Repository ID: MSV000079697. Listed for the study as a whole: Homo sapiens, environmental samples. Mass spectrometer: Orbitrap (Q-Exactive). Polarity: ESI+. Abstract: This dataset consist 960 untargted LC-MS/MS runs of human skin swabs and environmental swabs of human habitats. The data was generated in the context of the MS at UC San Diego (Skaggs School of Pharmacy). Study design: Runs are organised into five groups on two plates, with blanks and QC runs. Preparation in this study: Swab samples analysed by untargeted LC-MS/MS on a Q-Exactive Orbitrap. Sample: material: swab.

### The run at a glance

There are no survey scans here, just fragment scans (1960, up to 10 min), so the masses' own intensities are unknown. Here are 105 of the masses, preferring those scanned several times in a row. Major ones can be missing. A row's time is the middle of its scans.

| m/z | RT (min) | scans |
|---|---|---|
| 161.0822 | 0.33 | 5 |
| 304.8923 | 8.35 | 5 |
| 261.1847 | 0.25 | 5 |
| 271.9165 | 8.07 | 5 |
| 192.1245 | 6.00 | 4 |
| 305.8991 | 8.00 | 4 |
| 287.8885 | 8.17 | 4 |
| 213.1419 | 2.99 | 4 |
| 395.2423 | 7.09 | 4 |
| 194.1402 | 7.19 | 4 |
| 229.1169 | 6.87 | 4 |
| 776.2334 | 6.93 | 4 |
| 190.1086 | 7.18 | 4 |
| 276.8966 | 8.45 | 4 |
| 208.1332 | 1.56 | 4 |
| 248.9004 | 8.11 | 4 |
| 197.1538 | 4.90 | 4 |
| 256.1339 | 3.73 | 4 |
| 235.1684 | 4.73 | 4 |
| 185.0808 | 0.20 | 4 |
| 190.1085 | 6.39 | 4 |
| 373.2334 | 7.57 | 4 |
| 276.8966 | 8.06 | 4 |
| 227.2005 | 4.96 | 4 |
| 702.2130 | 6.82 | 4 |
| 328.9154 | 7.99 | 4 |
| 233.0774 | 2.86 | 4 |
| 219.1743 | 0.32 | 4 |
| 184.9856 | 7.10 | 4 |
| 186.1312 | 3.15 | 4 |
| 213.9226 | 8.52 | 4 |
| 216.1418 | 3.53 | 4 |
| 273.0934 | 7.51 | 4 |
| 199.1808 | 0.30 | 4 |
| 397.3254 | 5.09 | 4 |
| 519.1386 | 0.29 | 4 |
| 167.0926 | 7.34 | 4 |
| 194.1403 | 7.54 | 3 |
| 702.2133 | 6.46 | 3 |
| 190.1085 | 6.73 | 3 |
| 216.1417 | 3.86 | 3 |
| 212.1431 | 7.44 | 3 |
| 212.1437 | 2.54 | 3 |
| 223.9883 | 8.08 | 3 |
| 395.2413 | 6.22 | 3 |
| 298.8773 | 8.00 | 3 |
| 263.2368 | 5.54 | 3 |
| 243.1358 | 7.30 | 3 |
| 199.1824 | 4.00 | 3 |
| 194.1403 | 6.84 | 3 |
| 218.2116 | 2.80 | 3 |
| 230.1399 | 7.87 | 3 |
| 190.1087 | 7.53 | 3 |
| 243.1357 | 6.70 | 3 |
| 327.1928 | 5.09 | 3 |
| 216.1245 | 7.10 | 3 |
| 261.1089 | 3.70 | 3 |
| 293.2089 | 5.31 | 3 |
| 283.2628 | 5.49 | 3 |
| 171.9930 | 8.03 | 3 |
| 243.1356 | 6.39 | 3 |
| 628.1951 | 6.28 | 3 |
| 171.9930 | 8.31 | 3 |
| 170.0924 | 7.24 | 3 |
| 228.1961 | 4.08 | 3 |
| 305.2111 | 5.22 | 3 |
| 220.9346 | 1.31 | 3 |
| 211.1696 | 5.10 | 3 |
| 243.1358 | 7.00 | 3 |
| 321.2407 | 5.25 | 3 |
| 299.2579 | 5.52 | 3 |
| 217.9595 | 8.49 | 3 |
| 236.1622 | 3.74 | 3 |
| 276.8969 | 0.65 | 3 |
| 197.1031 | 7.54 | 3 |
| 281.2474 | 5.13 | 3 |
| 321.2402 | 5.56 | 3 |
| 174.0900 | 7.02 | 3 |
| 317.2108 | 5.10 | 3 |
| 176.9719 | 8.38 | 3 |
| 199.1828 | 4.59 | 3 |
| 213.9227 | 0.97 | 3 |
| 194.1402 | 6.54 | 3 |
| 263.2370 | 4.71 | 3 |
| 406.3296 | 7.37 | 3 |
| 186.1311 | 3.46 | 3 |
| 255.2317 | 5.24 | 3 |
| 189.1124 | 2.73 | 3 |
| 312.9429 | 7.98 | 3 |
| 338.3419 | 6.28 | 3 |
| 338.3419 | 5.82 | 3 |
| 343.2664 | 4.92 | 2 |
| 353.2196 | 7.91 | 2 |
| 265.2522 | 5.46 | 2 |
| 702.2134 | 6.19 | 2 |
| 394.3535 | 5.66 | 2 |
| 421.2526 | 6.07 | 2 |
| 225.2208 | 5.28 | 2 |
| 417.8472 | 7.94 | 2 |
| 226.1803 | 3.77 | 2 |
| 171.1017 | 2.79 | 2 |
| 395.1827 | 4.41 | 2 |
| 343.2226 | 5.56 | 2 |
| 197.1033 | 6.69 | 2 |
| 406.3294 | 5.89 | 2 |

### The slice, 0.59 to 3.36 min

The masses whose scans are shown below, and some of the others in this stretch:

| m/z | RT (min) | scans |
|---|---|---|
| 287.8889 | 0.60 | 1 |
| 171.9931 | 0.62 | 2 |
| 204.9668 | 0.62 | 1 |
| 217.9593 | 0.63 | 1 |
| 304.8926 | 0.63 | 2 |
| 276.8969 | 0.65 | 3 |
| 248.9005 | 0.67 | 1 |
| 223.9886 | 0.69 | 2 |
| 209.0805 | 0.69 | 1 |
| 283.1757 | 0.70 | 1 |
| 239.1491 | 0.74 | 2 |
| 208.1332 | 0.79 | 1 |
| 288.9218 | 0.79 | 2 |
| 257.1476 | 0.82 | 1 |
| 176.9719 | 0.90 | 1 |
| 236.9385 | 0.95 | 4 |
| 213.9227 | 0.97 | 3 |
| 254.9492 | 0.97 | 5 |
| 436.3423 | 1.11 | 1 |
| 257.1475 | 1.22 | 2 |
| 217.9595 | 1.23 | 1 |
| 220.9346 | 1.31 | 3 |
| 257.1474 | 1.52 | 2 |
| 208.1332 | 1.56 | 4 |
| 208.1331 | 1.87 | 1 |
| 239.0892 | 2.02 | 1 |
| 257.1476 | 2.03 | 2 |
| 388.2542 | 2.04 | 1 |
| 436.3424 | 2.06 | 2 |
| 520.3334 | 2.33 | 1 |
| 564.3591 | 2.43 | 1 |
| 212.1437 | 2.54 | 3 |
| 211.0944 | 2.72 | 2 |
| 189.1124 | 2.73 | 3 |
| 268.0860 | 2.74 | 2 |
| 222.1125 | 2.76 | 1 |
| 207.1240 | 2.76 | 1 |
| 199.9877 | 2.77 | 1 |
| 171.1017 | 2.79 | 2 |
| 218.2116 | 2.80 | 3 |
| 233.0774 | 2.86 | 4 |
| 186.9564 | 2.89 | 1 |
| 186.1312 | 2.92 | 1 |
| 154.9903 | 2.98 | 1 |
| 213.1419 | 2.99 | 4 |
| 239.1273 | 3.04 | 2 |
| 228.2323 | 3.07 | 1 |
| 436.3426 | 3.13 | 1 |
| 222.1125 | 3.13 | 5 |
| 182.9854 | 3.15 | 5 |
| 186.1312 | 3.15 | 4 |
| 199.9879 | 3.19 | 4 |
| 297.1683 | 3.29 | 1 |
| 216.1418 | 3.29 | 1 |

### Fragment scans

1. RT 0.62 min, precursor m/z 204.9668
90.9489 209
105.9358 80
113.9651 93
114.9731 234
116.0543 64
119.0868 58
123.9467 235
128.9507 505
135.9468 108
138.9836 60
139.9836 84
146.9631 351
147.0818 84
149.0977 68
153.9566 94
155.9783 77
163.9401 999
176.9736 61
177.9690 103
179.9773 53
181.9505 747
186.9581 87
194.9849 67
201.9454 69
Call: Likely inorganic or metal-containing ion.

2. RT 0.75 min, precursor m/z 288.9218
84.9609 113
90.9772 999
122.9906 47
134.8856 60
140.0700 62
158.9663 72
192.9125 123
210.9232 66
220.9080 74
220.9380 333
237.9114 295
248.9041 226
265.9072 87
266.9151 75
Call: Likely inorganic or metal-containing ion.

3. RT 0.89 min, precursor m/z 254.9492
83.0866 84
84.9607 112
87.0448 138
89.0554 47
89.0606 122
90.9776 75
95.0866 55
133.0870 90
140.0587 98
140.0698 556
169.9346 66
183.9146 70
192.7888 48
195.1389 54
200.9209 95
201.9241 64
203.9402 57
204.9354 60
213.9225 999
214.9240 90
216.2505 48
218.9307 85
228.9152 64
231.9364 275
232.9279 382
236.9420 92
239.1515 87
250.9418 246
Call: Likely inorganic or metal-containing ion.

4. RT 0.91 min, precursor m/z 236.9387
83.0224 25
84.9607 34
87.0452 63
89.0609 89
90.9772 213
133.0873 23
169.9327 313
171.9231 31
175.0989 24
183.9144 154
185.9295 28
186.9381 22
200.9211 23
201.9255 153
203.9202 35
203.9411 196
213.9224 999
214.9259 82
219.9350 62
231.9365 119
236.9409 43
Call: Likely inorganic or metal-containing ion.

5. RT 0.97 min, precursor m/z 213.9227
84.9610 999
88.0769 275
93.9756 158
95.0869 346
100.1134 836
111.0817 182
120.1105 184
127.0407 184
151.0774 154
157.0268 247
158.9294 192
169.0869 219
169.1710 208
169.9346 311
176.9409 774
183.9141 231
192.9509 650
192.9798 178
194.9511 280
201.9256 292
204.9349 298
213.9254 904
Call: Likely inorganic or metal-containing ion.

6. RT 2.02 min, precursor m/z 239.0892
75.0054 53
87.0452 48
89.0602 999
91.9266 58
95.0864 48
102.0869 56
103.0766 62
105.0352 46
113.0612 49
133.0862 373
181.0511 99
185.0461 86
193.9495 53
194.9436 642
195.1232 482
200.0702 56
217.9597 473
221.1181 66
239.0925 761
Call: Low-mass fragments fit 133.0862 C6H13O3+, 89.0602 C4H9O2+. Possible markers: 133.0862 (polyethylene glycol unit), 89.0602 (polyethylene glycol unit).

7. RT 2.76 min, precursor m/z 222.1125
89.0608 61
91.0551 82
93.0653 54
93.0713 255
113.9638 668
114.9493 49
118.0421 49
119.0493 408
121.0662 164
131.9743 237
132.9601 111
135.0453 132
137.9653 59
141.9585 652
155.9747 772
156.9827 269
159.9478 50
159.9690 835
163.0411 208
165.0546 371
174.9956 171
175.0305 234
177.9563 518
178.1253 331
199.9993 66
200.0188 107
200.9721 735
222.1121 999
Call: Ion formula C12H16NO3+; adduct and structure open. A better scan would help confirm this. Some main peaks are unassigned, so the spectrum may be mixed.

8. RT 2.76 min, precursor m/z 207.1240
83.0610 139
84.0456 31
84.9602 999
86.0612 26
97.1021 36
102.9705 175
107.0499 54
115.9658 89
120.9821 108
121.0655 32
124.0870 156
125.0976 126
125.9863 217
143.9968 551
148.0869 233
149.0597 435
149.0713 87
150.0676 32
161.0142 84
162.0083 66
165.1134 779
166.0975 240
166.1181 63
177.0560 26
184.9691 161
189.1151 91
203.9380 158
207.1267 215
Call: Tentative composition C10H15N4O+. This spectrum alone may not be enough to confirm it. Some main peaks are unassigned, so the spectrum may be mixed.

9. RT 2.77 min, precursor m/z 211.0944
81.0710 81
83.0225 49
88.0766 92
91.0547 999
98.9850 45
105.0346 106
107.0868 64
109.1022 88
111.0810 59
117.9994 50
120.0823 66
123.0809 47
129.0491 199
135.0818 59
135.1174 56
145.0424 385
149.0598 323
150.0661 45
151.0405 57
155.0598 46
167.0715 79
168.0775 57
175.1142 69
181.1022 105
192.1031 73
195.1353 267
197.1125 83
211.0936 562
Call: Tentative composition C9H16NaO4+. A better scan would help confirm this.

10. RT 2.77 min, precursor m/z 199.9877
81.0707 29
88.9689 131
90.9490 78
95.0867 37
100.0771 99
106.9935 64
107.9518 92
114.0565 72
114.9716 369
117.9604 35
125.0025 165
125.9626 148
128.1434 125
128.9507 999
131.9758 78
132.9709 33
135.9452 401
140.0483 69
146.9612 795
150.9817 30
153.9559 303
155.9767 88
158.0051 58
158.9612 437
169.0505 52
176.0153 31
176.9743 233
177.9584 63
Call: Likely inorganic or metal-containing ion.

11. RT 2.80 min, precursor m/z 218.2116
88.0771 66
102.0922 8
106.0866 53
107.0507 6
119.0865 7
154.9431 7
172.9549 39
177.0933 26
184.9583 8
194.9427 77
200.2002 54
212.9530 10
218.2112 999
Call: Ion formula C12H28NO2+; adduct and structure open.

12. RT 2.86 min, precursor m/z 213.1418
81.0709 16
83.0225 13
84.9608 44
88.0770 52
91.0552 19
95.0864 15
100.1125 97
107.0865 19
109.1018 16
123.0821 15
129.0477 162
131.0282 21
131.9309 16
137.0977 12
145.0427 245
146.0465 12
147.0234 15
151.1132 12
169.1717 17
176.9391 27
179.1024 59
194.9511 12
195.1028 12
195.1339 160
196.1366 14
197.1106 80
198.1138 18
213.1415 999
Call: Low-mass fragments fit 109.1018 C8H13+, 100.1125 C6H14N+.

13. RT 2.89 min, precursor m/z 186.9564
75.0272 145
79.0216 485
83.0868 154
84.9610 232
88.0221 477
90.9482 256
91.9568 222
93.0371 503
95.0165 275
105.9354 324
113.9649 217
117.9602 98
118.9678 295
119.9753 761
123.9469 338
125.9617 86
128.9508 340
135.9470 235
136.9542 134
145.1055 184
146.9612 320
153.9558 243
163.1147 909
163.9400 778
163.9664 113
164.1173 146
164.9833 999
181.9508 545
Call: Likely inorganic or metal-containing ion. A better scan would help confirm this.

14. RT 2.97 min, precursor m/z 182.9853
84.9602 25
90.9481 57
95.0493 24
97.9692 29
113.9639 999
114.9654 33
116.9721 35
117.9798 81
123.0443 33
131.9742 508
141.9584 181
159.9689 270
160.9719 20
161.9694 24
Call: Likely inorganic or metal-containing ion.

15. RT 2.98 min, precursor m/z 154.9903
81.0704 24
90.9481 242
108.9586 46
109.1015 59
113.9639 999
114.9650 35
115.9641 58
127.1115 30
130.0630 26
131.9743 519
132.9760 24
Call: Likely inorganic or metal-containing ion.

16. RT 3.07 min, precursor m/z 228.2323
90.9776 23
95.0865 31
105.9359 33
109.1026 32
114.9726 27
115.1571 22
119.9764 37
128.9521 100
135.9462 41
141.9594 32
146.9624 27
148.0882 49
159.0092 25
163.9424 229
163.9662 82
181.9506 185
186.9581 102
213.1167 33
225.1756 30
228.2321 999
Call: Likely inorganic or metal-containing ion.

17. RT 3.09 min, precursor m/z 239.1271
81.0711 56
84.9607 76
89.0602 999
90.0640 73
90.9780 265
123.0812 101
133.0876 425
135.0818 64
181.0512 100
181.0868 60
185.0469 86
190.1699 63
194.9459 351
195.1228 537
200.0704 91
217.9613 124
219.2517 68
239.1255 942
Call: Low-mass fragments fit 123.0812 C8H11O+, 89.0602 C4H9O2+. Possible markers: 89.0602 (polyethylene glycol unit).

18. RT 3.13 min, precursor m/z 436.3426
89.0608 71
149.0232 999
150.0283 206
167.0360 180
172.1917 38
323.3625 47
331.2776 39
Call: Likely formula C26H42O4 ([M+NH4]+, ion C26H46NO4+). Class: Benzene and substituted derivatives. A better scan would help confirm this.
Fragment ions: 149.0232 C8H5O3+
Structure candidates for C26H42O4 [M+NH4]+, most likely first: 0.05 Dinonyl phthalate, CCCCCCCCCOC(=O)c1ccccc1C(=O)OCCCCCCCCC | 0.03 bis[(2R)-nonan-2-yl] benzene-1,4-dicarboxylate, CCCCCCCC(C)OC(=O)c1ccc(C(=O)OC(C)CCCCCCC)cc1 | 0.03 dinonan-2-yl benzene-1,3-dicarboxylate, CCCCCCCC(C)OC(=O)c1cccc(C(=O)OC(C)CCCCCCC)c1 | 0.03 Di(2,6-dimethyl-4-heptyl) phthalate, CC(C)CC(CC(C)C)OC(=O)c1ccccc1C(=O)OC(CC(C)C)CC(C)C | 0.86 not listed

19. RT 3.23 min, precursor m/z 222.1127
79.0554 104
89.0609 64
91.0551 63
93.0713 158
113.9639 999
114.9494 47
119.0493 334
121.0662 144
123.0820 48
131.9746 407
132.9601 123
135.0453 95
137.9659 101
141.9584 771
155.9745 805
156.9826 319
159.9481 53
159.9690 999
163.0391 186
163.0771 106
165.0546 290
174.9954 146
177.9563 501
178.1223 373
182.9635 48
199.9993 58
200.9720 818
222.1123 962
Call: Ion formula C12H16NO3+; adduct and structure open. A better scan would help confirm this. Some main peaks are unassigned, so the spectrum may be mixed.

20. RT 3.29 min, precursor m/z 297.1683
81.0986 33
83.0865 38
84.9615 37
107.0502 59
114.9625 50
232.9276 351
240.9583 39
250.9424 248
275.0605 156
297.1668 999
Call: Likely inorganic or metal-containing ion. A better scan would help confirm this.

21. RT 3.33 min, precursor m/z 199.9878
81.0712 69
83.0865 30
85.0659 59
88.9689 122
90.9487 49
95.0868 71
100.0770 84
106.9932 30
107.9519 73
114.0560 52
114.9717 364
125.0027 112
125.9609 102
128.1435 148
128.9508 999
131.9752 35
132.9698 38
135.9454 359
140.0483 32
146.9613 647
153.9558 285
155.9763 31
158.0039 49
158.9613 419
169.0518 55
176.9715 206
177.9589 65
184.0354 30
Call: Likely inorganic or metal-containing ion.

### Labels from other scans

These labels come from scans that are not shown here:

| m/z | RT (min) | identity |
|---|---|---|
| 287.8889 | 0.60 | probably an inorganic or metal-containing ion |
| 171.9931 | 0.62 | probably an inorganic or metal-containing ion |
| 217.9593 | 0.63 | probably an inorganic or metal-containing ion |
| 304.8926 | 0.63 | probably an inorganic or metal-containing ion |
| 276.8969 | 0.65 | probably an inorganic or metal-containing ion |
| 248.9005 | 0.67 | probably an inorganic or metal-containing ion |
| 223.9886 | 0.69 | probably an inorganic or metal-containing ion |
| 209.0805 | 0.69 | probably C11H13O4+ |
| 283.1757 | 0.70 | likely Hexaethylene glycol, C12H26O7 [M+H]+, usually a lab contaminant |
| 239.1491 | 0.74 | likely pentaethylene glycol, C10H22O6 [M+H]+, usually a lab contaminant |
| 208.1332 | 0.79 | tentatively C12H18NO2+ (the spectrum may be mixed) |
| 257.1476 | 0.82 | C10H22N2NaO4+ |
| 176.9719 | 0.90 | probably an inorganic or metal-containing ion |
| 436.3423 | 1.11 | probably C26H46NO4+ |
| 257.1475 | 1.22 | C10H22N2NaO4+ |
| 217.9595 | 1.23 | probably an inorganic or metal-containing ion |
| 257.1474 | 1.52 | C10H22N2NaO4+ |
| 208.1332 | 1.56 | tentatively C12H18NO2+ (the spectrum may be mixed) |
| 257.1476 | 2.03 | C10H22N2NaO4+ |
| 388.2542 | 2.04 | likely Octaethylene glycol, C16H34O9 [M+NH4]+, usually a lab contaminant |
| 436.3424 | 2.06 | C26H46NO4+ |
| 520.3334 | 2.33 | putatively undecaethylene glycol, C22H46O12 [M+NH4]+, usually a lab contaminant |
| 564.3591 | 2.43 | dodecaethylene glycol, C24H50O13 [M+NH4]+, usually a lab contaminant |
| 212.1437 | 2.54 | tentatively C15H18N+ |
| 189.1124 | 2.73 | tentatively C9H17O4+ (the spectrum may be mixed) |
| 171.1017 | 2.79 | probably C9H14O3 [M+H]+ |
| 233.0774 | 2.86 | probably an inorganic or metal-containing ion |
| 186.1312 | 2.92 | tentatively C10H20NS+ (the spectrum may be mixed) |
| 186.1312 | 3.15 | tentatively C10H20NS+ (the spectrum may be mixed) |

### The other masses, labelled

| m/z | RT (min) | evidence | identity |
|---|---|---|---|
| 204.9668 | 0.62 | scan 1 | probably an inorganic or metal-containing ion |
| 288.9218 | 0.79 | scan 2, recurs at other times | probably an inorganic or metal-containing ion (perhaps background, or a peak's tail) |
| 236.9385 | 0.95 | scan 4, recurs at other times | probably an inorganic or metal-containing ion (perhaps background, or a peak's tail) |
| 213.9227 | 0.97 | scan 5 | probably an inorganic or metal-containing ion |
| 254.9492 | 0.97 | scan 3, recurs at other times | probably an inorganic or metal-containing ion (perhaps background, or a peak's tail) |
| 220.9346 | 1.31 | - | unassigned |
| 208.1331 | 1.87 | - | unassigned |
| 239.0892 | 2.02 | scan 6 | unassigned |
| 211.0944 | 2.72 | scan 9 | tentatively C9H16NaO4+ |
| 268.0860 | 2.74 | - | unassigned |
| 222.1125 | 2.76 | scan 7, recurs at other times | probably C12H16NO3+ (the spectrum may be mixed) (perhaps background, or a peak's tail) |
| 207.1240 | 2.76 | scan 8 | tentatively C10H15N4O+ (the spectrum may be mixed) |
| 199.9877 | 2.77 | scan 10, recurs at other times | probably an inorganic or metal-containing ion (perhaps background, or a peak's tail) |
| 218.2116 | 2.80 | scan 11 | probably C12H28NO2+ |
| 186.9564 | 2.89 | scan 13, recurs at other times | probably an inorganic or metal-containing ion (perhaps background, or a peak's tail) |
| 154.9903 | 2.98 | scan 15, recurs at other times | probably an inorganic or metal-containing ion (perhaps background, or a peak's tail) |
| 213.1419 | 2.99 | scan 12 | unassigned |
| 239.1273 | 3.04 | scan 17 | unassigned |
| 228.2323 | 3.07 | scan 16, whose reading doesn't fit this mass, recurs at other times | unassigned (perhaps background, or a peak's tail) |
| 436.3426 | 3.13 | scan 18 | probably C26H42O4 [M+NH4]+ |
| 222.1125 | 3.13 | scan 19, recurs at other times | probably C12H16NO3+ (the spectrum may be mixed) (perhaps background, or a peak's tail) |
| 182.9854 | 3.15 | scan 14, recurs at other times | probably an inorganic or metal-containing ion (perhaps background, or a peak's tail) |
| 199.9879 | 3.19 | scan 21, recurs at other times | probably an inorganic or metal-containing ion (perhaps background, or a peak's tail) |
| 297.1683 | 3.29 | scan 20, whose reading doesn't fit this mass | unassigned |
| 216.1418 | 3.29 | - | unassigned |